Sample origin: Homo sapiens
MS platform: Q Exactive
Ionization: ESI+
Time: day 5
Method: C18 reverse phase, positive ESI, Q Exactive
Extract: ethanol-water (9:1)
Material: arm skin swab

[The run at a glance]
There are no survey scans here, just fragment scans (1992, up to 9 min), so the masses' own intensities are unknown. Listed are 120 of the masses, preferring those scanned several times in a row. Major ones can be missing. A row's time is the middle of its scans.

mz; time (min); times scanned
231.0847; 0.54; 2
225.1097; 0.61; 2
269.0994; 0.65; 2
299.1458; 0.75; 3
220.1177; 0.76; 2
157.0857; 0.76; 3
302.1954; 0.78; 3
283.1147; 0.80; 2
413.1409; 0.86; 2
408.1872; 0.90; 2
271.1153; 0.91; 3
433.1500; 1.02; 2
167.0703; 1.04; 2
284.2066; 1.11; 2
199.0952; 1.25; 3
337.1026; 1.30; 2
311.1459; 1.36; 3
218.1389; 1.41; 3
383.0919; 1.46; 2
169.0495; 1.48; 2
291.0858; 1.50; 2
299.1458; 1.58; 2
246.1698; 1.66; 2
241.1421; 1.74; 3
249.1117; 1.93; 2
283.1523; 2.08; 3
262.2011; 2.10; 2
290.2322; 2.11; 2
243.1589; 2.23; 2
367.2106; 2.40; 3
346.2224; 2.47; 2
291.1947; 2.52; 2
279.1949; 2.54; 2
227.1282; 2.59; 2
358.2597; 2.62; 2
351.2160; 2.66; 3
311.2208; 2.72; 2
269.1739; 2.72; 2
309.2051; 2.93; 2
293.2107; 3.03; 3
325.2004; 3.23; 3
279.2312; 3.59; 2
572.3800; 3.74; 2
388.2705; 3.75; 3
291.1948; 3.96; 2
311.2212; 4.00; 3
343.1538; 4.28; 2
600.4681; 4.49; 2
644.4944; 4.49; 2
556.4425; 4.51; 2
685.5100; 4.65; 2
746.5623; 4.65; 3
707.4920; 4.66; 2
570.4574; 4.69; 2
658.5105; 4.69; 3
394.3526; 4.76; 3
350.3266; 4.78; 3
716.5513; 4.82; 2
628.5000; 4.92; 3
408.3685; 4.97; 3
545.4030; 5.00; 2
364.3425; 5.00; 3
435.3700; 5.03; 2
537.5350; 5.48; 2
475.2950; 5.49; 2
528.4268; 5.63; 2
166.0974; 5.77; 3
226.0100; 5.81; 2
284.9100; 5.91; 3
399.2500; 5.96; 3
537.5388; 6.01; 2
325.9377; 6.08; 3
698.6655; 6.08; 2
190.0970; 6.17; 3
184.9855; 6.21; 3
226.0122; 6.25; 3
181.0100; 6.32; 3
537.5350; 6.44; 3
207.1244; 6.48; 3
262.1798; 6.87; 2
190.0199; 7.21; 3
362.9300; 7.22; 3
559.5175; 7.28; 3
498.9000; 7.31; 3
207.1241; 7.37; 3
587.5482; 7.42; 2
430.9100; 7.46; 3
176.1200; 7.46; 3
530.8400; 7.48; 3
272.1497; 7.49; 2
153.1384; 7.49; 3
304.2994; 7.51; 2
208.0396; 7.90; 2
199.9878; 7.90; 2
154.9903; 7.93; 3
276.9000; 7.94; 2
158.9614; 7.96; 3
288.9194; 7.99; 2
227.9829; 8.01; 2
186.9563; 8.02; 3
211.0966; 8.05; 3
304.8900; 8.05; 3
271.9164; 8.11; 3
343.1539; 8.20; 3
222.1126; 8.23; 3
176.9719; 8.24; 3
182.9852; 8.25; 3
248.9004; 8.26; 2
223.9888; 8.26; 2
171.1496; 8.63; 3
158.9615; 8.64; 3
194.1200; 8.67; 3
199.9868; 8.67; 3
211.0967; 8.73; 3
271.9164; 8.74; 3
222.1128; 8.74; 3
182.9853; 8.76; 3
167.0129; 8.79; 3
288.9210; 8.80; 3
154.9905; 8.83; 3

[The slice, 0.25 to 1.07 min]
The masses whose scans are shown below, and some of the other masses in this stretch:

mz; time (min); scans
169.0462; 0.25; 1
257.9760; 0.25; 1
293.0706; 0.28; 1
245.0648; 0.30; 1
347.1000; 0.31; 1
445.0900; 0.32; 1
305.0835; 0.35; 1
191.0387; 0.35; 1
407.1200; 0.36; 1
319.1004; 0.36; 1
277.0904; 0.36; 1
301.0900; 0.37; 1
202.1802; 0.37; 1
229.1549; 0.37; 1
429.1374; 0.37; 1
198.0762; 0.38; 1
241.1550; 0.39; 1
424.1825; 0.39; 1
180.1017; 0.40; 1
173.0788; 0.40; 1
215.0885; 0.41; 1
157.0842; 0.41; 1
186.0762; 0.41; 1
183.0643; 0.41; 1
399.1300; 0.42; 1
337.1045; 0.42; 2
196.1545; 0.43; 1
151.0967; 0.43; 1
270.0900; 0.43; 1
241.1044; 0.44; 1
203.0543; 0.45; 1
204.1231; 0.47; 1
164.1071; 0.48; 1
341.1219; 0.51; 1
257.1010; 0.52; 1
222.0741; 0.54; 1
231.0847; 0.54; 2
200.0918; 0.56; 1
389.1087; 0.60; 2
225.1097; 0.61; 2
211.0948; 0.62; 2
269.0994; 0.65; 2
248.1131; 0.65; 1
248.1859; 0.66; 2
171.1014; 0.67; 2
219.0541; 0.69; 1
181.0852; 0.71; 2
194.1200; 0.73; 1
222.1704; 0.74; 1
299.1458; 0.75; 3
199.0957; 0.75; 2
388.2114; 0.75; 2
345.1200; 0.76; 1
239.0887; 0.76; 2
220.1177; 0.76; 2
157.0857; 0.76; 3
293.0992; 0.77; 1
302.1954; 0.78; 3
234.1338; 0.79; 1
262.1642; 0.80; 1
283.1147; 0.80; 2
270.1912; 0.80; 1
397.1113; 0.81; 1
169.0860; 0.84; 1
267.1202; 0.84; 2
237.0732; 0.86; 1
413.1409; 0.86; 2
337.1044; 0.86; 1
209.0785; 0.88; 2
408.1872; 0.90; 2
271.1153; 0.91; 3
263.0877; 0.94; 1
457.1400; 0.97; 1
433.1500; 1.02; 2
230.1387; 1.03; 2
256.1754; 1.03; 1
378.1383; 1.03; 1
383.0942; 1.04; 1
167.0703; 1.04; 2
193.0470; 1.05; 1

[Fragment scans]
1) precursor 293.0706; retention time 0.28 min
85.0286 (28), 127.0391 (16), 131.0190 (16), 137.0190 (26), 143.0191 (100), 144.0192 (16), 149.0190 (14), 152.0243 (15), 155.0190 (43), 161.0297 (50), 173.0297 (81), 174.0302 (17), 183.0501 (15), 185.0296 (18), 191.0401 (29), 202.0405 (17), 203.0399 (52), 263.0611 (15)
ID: Losses from the precursor: CH2O to 263.0611. Low-mass fragments fit 127.0391 C6H7O3+, 85.0286 C4H5O2+.

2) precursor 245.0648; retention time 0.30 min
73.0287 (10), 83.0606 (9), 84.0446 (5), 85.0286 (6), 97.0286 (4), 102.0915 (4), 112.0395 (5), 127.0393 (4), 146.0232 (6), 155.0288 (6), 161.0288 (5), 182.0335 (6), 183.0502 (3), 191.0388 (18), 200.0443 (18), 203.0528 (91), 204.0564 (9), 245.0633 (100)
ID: Losses from the precursor: CH3NO to 200.0443. Low-mass fragments fit 112.0395 C5H6NO2+, 85.0286 C4H5O2+, 84.0446 C4H6NO+, 83.0606 C4H7N2+, 73.0287 C3H5O2+.

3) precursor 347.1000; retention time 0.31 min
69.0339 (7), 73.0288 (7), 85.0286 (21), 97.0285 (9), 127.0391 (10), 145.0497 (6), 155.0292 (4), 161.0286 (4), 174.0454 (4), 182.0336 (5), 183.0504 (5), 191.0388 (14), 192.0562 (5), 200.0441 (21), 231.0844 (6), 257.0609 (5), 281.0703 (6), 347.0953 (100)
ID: Low-mass fragments fit 127.0391 C6H7O3+, 97.0285 C5H5O2+, 85.0286 C4H5O2+, 73.0288 C3H5O2+, 69.0339 C4H5O+.

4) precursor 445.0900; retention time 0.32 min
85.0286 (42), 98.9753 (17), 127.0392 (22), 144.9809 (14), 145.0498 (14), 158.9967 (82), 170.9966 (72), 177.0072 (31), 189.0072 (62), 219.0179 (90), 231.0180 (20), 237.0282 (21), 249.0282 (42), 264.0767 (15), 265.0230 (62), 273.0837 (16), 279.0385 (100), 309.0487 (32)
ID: Reads as metal adduct ion. Estimated probability 0.50.

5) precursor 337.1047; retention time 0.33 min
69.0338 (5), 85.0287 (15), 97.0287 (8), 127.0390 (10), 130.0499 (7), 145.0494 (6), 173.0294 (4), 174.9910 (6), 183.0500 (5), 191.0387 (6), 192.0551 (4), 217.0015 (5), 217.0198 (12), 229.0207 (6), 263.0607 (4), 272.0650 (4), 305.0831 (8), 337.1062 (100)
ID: Ion formula probably C18H18NaO5+. A better scan would help confirm this.

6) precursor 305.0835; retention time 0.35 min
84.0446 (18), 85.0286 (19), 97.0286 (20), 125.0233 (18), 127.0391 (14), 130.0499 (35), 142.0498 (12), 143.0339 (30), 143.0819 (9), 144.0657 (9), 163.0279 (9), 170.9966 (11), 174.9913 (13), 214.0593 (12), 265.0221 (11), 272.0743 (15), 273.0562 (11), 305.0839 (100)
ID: Low-mass fragments fit 127.0391 C6H7O3+, 125.0233 C6H5O3+, 97.0286 C5H5O2+, 85.0286 C4H5O2+, 84.0446 C4H6NO+. Often a marker: 84.0446 (glutamate or glutamine fragment); isomers are possible.

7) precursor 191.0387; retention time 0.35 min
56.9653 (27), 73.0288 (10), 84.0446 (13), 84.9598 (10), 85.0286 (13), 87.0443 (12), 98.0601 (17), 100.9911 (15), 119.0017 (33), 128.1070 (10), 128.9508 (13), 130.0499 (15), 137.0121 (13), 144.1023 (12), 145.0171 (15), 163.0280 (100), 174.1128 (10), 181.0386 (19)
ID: Low-mass fragments fit 87.0443 C4H7O2+, 85.0286 C4H5O2+, 73.0288 C3H5O2+.

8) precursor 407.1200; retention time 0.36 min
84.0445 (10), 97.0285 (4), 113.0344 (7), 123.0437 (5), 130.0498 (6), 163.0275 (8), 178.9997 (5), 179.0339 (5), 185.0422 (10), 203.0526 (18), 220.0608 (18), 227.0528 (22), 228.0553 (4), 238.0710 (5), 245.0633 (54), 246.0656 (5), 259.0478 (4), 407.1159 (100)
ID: Low-mass fragments fit 130.0498 C5H8NO3+, 113.0344 C4H5N2O2+, 97.0285 C5H5O2+, 84.0445 C4H6NO+. Often a marker: 84.0445 (glutamate or glutamine fragment); isomers are possible.

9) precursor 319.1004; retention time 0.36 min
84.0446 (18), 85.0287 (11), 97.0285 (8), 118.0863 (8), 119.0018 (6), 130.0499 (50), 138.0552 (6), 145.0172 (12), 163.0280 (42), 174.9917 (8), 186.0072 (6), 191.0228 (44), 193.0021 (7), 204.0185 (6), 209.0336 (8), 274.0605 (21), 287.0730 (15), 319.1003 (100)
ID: Reads as metal adduct ion. Estimated probability 0.56.

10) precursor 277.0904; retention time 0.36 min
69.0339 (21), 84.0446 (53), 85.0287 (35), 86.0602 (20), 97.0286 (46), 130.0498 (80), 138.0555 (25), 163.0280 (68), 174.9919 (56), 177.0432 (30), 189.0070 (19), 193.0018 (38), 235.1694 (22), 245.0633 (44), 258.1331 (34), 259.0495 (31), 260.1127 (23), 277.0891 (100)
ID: Losses from the precursor: CH4O to 245.0633. Low-mass fragments fit 138.0555 C7H8NO2+, 130.0498 C5H8NO3+, 97.0286 C5H5O2+, 86.0602 C4H8NO+, 85.0287 C4H5O2+, 84.0446 C4H6NO+, 69.0339 C4H5O+. Often a marker: 84.0446 (glutamate or glutamine fragment); isomers are possible.

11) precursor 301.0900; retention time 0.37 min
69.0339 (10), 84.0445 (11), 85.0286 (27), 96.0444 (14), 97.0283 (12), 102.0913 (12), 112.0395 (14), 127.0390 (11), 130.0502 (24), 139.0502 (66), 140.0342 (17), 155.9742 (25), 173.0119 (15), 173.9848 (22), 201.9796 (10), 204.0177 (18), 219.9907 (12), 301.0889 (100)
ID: Low-mass fragments fit 140.0342 C6H6NO3+, 139.0502 C6H7N2O2+, 130.0502 C5H8NO3+, 127.0390 C6H7O3+, 112.0395 C5H6NO2+, 97.0283 C5H5O2+, 96.0444 C5H6NO+, 85.0286 C4H5O2+, 84.0445 C4H6NO+, 69.0339 C4H5O+. Often a marker: 84.0445 (glutamate or glutamine fragment); isomers are possible.

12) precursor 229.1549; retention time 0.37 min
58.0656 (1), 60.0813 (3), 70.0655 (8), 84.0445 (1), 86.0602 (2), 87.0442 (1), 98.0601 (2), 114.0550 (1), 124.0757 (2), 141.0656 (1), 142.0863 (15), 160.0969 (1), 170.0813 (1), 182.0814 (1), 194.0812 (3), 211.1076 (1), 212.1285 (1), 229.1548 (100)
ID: [M]+ of C11H21N2O3, probably Tmap, CC(C(=O)N1CCCC1C(=O)[O-])[N+](C)(C)C. Estimated probability 0.77.
Chance of each structure for C11H20N2O3 [M]+: Tmap, CC(C(=O)N1CCCC1C(=O)[O-])[N+](C)(C)C: 77% | other: 23%
Peak formulas, by exact mass: 58.0656 = C3H8N+ (loss of C8H13NO3) | 60.0813 = C3H10N+ protonated trimethylamine | 70.0655 = C4H8N+ pyrrolinium (proline/pyrrolidine immonium) | 84.0445 = C4H6NO+ (loss of C7H15NO2) | 86.0602 = C4H8NO+ (loss of C7H13NO2) | 87.0442 = C4H7O2+ (loss of C7H14N2O) | 98.0601 = C5H8NO+ (loss of C6H13NO2) | 114.0550 = C5H8NO2+ (loss of C6H13NO) | 124.0757 = C7H10NO+ (loss of C4H11NO2) | 141.0656 = C6H9N2O2+ (loss of C5H12O) | 142.0863 = C7H12NO2+ (loss of C4H9NO) | 160.0969 = C7H14NO3+ (loss of C4H7N) | 170.0813 = C8H12NO3+ (loss of C3H9N) | 212.1285 = C11H18NO3+ (loss of NH3) | 229.1548 = C11H21N2O3+ (precursor)

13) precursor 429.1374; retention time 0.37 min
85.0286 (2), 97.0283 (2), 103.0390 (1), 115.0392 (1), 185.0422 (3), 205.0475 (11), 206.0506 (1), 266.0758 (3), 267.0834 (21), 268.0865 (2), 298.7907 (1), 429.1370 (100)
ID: Tentatively COc1cc(C(O)C(O)CO)cc(OC)c1OC1OC(CO)C(O)C(O)C1O or a related isomer (C17H26O11, [M+Na]+). Estimated probability 0.69. Class: Organooxygen compounds.
Peak formulas, by exact mass: 85.0286 = C4H5O2+ | 97.0283 = C5H5O2+ | 115.0392 = C5H7O3+ | 185.0422 = C6H10NaO5+ | 205.0475 = C9H10NaO4+ | 266.0758 = C11H15NaO6+• | 267.0834 = C11H16NaO6+ (loss of C6H10O5) | 429.1370 = C17H26NaO11+ (precursor)

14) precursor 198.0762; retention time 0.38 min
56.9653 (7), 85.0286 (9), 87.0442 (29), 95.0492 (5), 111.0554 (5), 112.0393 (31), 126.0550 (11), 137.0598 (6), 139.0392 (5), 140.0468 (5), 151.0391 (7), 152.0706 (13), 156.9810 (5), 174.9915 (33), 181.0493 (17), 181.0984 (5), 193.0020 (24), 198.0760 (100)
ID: Reads as calcium adduct ion (CaC3H16N3O4+). Estimated probability 0.56.

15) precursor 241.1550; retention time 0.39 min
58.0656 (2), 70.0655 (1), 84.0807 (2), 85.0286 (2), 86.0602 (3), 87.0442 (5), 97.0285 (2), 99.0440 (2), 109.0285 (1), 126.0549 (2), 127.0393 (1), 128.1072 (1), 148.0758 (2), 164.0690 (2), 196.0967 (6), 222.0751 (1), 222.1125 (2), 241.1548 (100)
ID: Ion formula probably C12H21N2O3+. Estimated probability 0.78.
Peak formulas, by exact mass: 58.0656 = C3H8N+ (loss of C9H13NO3) | 70.0655 = C4H8N+ (loss of C8H13NO3) | 84.0807 = C5H10N+ (loss of C7H11NO3) | 85.0286 = C4H5O2+ (loss of C8H16N2O) | 86.0602 = C4H8NO+ (loss of C8H13NO2) | 87.0442 = C4H7O2+ (loss of C8H14N2O) | 97.0285 = C5H5O2+ (loss of C7H16N2O) | 99.0440 = C5H7O2+ (loss of C7H14N2O) | 109.0285 = C6H5O2+ (loss of C6H16N2O) | 126.0549 = C6H8NO2+ (loss of C6H13NO) | 127.0393 = C6H7O3+ (loss of C6H14N2) | 128.1072 = C7H14NO+ (loss of C5H7NO2) | 148.0758 = C9H10NO+ | 196.0967 = C10H14NO3+ (loss of C2H7N) | 241.1548 = C12H21N2O3+ (precursor)

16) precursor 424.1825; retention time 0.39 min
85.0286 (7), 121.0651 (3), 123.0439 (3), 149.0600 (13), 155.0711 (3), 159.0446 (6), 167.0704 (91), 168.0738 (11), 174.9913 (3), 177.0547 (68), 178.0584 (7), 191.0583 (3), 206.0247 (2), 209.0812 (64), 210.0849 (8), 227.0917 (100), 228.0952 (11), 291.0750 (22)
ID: Elutes with scan 13, and the two masses fit one molecule, C17H26O11, as [M+Na]+ there and [M+NH4]+ here. That would make the ion C17H30NO11+.
Peak formulas, by exact mass: 85.0286 = C4H5O2+ | 149.0600 = C9H9O2+ | 159.0446 = C10H7O2+ | 167.0704 = C9H11O3+ | 177.0547 = C10H9O3+ | 209.0812 = C11H13O4+ | 227.0917 = C11H15O5+ (loss of C6H15NO6) | 291.0750 = C14H13NO6+•

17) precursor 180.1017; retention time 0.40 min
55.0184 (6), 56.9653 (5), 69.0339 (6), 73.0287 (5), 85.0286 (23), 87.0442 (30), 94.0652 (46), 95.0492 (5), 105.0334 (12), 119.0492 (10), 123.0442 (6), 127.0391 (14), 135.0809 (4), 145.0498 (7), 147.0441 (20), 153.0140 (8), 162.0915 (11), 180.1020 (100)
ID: Losses from the precursor: H2O to 162.0915. Formula candidates: C10H14NO2+, score 0.87. The first would be C10H13NO2 as [M+H]+. Assuming C10H14NO2+: assigned ions: 162.0915 C10H12NO+, 135.0809 C9H11O+, 123.0442 C7H7O2+, 119.0492 C8H7O+, 105.0334 C7H5O+, 95.0492 C6H7O+, 94.0652 C6H8N+, 87.0442 C4H7O2+, 85.0286 C4H5O2+, 73.0287 C3H5O2+, 69.0339 C4H5O+, 55.0184 C3H3O+.

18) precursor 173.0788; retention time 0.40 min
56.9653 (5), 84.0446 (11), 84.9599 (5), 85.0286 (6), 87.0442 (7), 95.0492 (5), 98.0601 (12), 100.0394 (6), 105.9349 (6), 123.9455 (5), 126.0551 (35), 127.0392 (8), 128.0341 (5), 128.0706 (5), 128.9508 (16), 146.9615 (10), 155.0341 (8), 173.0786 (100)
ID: Ion formula probably C6H14NaO4+. A better scan would help confirm this.

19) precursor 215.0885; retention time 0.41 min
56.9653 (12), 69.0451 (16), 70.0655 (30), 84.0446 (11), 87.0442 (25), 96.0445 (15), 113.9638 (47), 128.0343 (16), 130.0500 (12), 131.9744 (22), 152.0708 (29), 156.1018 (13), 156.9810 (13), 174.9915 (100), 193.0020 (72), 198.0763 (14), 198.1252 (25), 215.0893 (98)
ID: Low-mass fragments fit 96.0445 C5H6NO+, 87.0442 C4H7O2+.

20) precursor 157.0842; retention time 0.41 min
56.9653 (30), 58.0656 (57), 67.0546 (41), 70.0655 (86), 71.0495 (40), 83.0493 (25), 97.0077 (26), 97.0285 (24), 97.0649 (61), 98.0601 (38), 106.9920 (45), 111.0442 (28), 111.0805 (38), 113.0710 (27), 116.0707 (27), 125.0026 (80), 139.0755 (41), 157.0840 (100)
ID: Low-mass fragments fit 116.0707 C5H10NO2+, 113.0710 C5H9N2O+, 111.0805 C7H11O+, 111.0442 C6H7O2+, 98.0601 C5H8NO+, 97.0649 C6H9O+, 97.0285 C5H5O2+, 83.0493 C5H7O+.

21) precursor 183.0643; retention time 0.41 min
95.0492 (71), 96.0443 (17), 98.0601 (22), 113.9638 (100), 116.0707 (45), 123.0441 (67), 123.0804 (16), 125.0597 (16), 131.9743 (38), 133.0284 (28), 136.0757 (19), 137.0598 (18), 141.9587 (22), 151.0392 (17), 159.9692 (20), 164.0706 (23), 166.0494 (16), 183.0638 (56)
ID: Losses from the precursor: CH4O to 151.0392, CH2O2 to 137.0598, C2H4O2 to 123.0441. Low-mass fragments fit 125.0597 C7H9O2+, 123.0441 C7H7O2+, 95.0492 C6H7O+.

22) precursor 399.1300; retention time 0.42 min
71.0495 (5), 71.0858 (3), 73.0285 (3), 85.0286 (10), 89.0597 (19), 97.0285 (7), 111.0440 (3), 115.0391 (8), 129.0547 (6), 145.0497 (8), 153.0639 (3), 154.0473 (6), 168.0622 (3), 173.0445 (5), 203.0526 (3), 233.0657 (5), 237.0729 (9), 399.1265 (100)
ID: Low-mass fragments fit 129.0547 C6H9O3+, 115.0391 C5H7O3+, 111.0440 C6H7O2+, 97.0285 C5H5O2+, 89.0597 C4H9O2+, 85.0286 C4H5O2+, 73.0285 C3H5O2+, 71.0858 C5H11+, 71.0495 C4H7O+. Often a marker: 89.0597 (polyethylene glycol unit); isomers are possible.

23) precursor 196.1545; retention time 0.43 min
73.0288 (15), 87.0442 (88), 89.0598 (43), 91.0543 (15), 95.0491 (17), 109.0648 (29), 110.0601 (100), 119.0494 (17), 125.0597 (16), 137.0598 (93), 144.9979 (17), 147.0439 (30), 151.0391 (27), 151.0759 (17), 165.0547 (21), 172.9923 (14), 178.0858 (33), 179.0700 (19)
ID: The ion is C8H22NO4+. A better scan would help confirm this. Some main peaks are unassigned, so the spectrum may be mixed.

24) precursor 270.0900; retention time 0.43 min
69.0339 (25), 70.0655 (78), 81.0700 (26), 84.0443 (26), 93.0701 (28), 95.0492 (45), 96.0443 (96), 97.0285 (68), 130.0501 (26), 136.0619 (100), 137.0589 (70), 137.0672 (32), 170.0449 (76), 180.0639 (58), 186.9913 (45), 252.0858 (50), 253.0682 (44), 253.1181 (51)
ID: Low-mass fragments fit 130.0501 C5H8NO3+, 97.0285 C5H5O2+, 96.0443 C5H6NO+, 95.0492 C6H7O+, 93.0701 C7H9+, 84.0443 C4H6NO+, 81.0700 C6H9+, 70.0655 C4H8N+, 69.0339 C4H5O+. Often a marker: 84.0443 (glutamate or glutamine fragment), 70.0655 (proline immonium); isomers are possible.

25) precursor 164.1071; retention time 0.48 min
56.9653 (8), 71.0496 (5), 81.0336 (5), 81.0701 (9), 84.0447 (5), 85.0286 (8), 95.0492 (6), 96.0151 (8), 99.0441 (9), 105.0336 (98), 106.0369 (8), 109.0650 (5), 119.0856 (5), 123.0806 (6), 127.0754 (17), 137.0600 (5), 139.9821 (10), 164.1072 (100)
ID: The ion is C10H14NO+. Estimated probability 1.00.
Peak formulas, by exact mass: 71.0496 = C4H7O+ (loss of C6H7N) | 81.0336 = C5H5O+ (loss of C5H9N) | 81.0701 = C6H9+ (loss of C4H5NO) | 84.0447 = C4H6NO+ (loss of C6H8) | 95.0492 = C6H7O+ (loss of C4H7N) | 105.0336 = C7H5O+ (loss of C3H9N) | 109.0650 = C7H9O+ (loss of C3H5N) | 119.0856 = C9H11+ (loss of CH3NO) | 164.1072 = C10H14NO+ (precursor)

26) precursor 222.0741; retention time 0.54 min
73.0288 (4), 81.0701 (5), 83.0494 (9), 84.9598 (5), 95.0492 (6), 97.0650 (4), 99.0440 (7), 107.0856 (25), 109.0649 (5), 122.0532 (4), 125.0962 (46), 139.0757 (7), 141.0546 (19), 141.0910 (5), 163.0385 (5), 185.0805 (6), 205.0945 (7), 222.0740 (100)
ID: The ion is C9H13NNaO4+. Another ion of the same compound would help confirm this. Estimated probability 0.97.
Peak formulas, by exact mass: 73.0288 = C3H5O2+ (loss of C6H8NNaO2) | 81.0701 = C6H9+ (loss of C3H4NNaO4) | 83.0494 = C5H7O+ (loss of C4H6NNaO3) | 95.0492 = C6H7O+ (loss of C3H6NNaO3) | 97.0650 = C6H9O+ (loss of C3H4NNaO3) | 99.0440 = C5H7O2+ (loss of C4H6NNaO2) | 107.0856 = C8H11+ (loss of CH2NNaO4) | 109.0649 = C7H9O+ (loss of C2H4NNaO3) | 125.0962 = C8H13O+ (loss of CNNaO3) | 139.0757 = C8H11O2+ (loss of CH2NNaO2) | 141.0546 = C7H9O3+ (loss of C2H4NNaO) | 141.0910 = C8H13O2+ (loss of CNNaO2) | 163.0385 = C9H7O3+ | 185.0805 = C9H13O4+ (loss of NNa) | 222.0740 = C9H13NNaO4+ (precursor)

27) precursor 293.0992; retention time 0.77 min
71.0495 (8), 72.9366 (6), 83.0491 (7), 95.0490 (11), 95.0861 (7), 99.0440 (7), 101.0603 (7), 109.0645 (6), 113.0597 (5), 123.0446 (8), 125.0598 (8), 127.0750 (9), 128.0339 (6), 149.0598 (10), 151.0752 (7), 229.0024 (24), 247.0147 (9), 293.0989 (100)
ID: Ion formula probably C13H18NaO6+. Another ion of the same compound would help confirm this. Estimated probability 0.72.
Peak formulas, by exact mass: 71.0495 = C4H7O+ | 83.0491 = C5H7O+ | 95.0490 = C6H7O+ (loss of C7H11NaO5) | 95.0861 = C7H11+ (loss of C6H7NaO6) | 99.0440 = C5H7O2+ (loss of C8H11NaO4) | 101.0603 = C5H9O2+ (loss of C8H9NaO4) | 109.0645 = C7H9O+ (loss of C6H9NaO5) | 113.0597 = C6H9O2+ (loss of C7H9NaO4) | 123.0446 = C7H7O2+ (loss of C6H11NaO4) | 125.0598 = C7H9O2+ (loss of C6H9NaO4) | 127.0750 = C7H11O2+ (loss of C6H7NaO4) | 149.0598 = C9H9O2+ (loss of C4H9NaO4) | 151.0752 = C9H11O2+ (loss of C4H7NaO4) | 293.0989 = C13H18NaO6+ (precursor)

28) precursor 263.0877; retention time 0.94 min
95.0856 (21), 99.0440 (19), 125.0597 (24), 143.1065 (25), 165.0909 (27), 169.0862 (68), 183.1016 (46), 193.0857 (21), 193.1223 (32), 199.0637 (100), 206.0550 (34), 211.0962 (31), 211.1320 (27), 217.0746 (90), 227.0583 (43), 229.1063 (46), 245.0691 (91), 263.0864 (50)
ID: Low-mass fragments fit 125.0597 C7H9O2+, 99.0440 C5H7O2+, 95.0856 C7H11+.

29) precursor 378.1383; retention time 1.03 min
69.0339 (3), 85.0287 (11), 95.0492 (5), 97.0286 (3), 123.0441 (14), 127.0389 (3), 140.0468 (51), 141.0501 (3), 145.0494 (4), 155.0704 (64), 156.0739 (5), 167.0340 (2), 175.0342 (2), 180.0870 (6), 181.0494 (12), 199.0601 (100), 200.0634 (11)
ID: [M+NH4]+ of C15H20O10: Glucosyringic acid, COc1cc(C(=O)O)cc(OC)c1OC1OC(CO)C(O)C(O)C1O, or an isomer much like it. Estimated probability 0.94.
Chance of each structure for C15H20O10 [M+NH4]+: Glucosyringic acid, COc1cc(C(=O)O)cc(OC)c1OC1OC(CO)C(O)C(O)C1O: 40% | Benzoic acid + 1O, 2MeO, O-Hex, COc1cc(C(=O)OC2OC(CO)C(O)C(O)C2O)cc(OC)c1O: 12% | other: 48%
Peak formulas, by exact mass: 85.0287 = C4H5O2+ | 95.0492 = C6H7O+ | 123.0441 = C7H7O2+ | 140.0468 = C7H8O3+• | 155.0704 = C8H11O3+ | 180.0870 = C6H14NO5+ (loss of C9H10O5) | 181.0494 = C9H9O4+ (loss of C6H15NO6) | 199.0601 = C9H11O5+ (loss of C6H13NO5)

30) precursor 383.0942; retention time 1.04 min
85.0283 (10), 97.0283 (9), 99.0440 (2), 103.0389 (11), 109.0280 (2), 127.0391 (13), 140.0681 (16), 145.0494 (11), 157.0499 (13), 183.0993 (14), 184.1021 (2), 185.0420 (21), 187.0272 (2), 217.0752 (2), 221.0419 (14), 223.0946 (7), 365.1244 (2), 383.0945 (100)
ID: Appears at about the same time as scan 29, and the two masses fit one molecule, C15H20O10, as [M+NH4]+ there and [M+Na]+ here. So this ion is probably C15H20NaO10+.
Chance of each structure for C15H20O10 [M+Na]+: Glucosyringic acid, COc1cc(C(=O)O)cc(OC)c1OC1OC(CO)C(O)C(O)C1O: 6% | Benzoic acid + 1O, 2MeO, O-Hex, COc1cc(C(=O)OC2OC(CO)C(O)C(O)C2O)cc(OC)c1O: 4% | other: 90%
Peak formulas, by exact mass: 85.0283 = C4H5O2+ | 97.0283 = C5H5O2+ | 99.0440 = C5H7O2+ | 103.0389 = C4H7O3+ | 109.0280 = C6H5O2+ | 127.0391 = C6H7O3+ | 145.0494 = C6H9O4+ | 157.0499 = C7H9O4+ | 183.0993 = C8H16NaO3+ (loss of C7H4O7) | 185.0420 = C6H10NaO5+ (loss of C9H10O5) | 221.0419 = C9H10NaO5+ (loss of C6H10O5) | 223.0946 = C10H16NaO4+ (loss of C5H4O6) | 383.0945 = C15H20NaO10+ (precursor)

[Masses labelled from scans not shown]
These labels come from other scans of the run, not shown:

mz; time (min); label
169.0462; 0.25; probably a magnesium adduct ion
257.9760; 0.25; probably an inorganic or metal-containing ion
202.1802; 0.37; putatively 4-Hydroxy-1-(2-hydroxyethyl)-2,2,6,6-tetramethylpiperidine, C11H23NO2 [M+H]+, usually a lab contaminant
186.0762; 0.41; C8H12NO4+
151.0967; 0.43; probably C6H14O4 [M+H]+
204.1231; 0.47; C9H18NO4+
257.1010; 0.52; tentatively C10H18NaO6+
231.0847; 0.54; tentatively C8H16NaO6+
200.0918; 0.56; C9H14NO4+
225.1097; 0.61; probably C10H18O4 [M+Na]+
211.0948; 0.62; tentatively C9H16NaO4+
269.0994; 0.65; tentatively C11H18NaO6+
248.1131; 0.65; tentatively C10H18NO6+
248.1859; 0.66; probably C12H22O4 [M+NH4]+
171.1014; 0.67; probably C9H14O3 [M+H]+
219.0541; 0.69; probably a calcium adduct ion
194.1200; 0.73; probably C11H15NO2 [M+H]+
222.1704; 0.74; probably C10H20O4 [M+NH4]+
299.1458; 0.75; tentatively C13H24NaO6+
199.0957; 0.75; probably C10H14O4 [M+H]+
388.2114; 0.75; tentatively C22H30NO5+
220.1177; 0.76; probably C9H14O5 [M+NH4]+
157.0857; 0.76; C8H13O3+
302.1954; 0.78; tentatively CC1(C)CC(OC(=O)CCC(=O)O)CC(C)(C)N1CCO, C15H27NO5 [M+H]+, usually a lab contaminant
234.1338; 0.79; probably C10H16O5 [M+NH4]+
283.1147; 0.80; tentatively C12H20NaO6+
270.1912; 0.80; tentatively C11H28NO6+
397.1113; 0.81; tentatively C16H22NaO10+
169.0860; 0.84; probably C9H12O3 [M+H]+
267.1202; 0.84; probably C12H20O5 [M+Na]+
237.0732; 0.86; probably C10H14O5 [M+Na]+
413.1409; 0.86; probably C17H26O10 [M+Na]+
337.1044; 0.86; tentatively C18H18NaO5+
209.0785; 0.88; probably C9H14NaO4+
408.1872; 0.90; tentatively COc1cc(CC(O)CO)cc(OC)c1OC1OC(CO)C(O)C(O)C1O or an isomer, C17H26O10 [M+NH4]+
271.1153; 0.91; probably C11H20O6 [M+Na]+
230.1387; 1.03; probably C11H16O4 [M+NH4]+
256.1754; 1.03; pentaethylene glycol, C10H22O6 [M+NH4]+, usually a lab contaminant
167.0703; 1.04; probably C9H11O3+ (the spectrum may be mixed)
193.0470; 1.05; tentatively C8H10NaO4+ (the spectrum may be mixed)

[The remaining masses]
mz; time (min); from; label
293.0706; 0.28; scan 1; unknown
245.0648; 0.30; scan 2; unknown
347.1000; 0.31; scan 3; unknown
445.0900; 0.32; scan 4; probably a metal adduct ion
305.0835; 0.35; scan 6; unknown
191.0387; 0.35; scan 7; unknown
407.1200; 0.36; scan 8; unknown
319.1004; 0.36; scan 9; probably a metal adduct ion
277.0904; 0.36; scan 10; unknown
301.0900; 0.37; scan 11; unknown
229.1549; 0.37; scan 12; likely Tmap, C11H21N2O3 [M]+
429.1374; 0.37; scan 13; tentatively COc1cc(C(O)C(O)CO)cc(OC)c1OC1OC(CO)C(O)C(O)C1O or an isomer, C17H26O11 [M+Na]+
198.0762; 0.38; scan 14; probably a calcium adduct ion
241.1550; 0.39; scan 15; tentatively C12H21N2O3+
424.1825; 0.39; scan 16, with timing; probably [M+NH4]+ of the molecule that gives 429.1374 (C17H26O11)
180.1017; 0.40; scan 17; unknown
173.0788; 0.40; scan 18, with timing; probably [M+Na]+ of the molecule that gives 151.0967 (C6H14O4)
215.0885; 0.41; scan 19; unknown
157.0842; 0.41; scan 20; unknown
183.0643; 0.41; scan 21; unknown
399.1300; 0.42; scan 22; unknown
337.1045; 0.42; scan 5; tentatively C18H18NaO5+
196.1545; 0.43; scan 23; probably C8H22NO4+ (the spectrum may be mixed)
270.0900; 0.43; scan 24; unknown
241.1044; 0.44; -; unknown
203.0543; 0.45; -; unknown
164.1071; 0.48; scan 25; C10H14NO+
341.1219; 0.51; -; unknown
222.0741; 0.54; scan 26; probably C9H13NNaO4+
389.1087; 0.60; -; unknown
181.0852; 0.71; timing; probably [M+H-H2O]+ of the molecule that gives 199.0957 (C10H14O4)
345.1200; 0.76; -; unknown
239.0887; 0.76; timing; probably [M+Na]+ of the molecule that gives 234.1338 (C10H16O5)
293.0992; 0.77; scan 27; tentatively C13H18NaO6+
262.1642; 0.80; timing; probably [M+NH4]+ of the molecule that gives 267.1202 (C12H20O5)
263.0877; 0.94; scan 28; unknown
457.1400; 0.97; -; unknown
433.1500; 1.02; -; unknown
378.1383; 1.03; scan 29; Glucosyringic acid or an isomer, C15H20O10 [M+NH4]+
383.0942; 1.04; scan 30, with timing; probably [M+Na]+ of the molecule that gives 378.1383 (Glucosyringic acid or an isomer)

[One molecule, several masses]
- At 0.37 min, 2 masses probably come from one molecule, tentatively COc1cc(C(O)C(O)CO)cc(OC)c1OC1OC(CO)C(O)C(O)C1O or an isomer (C17H26O11): 429.1374 [M+Na]+ and 424.1825 [M+NH4]+.
- At 0.43 min, 2 masses probably come from one molecule, C6H14O4: 151.0967 [M+H]+ and 173.0788 [M+Na]+.
- At 0.75 min, 2 masses probably come from one molecule, C10H14O4: 199.0957 [M+H]+ and 181.0852 [M+H-H2O]+.
- At 0.79 min, 2 masses probably come from one molecule, C10H16O5: 234.1338 [M+NH4]+ and 239.0887 [M+Na]+.
- At 0.84 min, 2 masses probably come from one molecule, C12H20O5: 267.1202 [M+Na]+ and 262.1642 [M+NH4]+.
- At 1.03 min, 2 masses probably come from one molecule, Glucosyringic acid or an isomer (C15H20O10): 378.1383 [M+NH4]+ and 383.0942 [M+Na]+.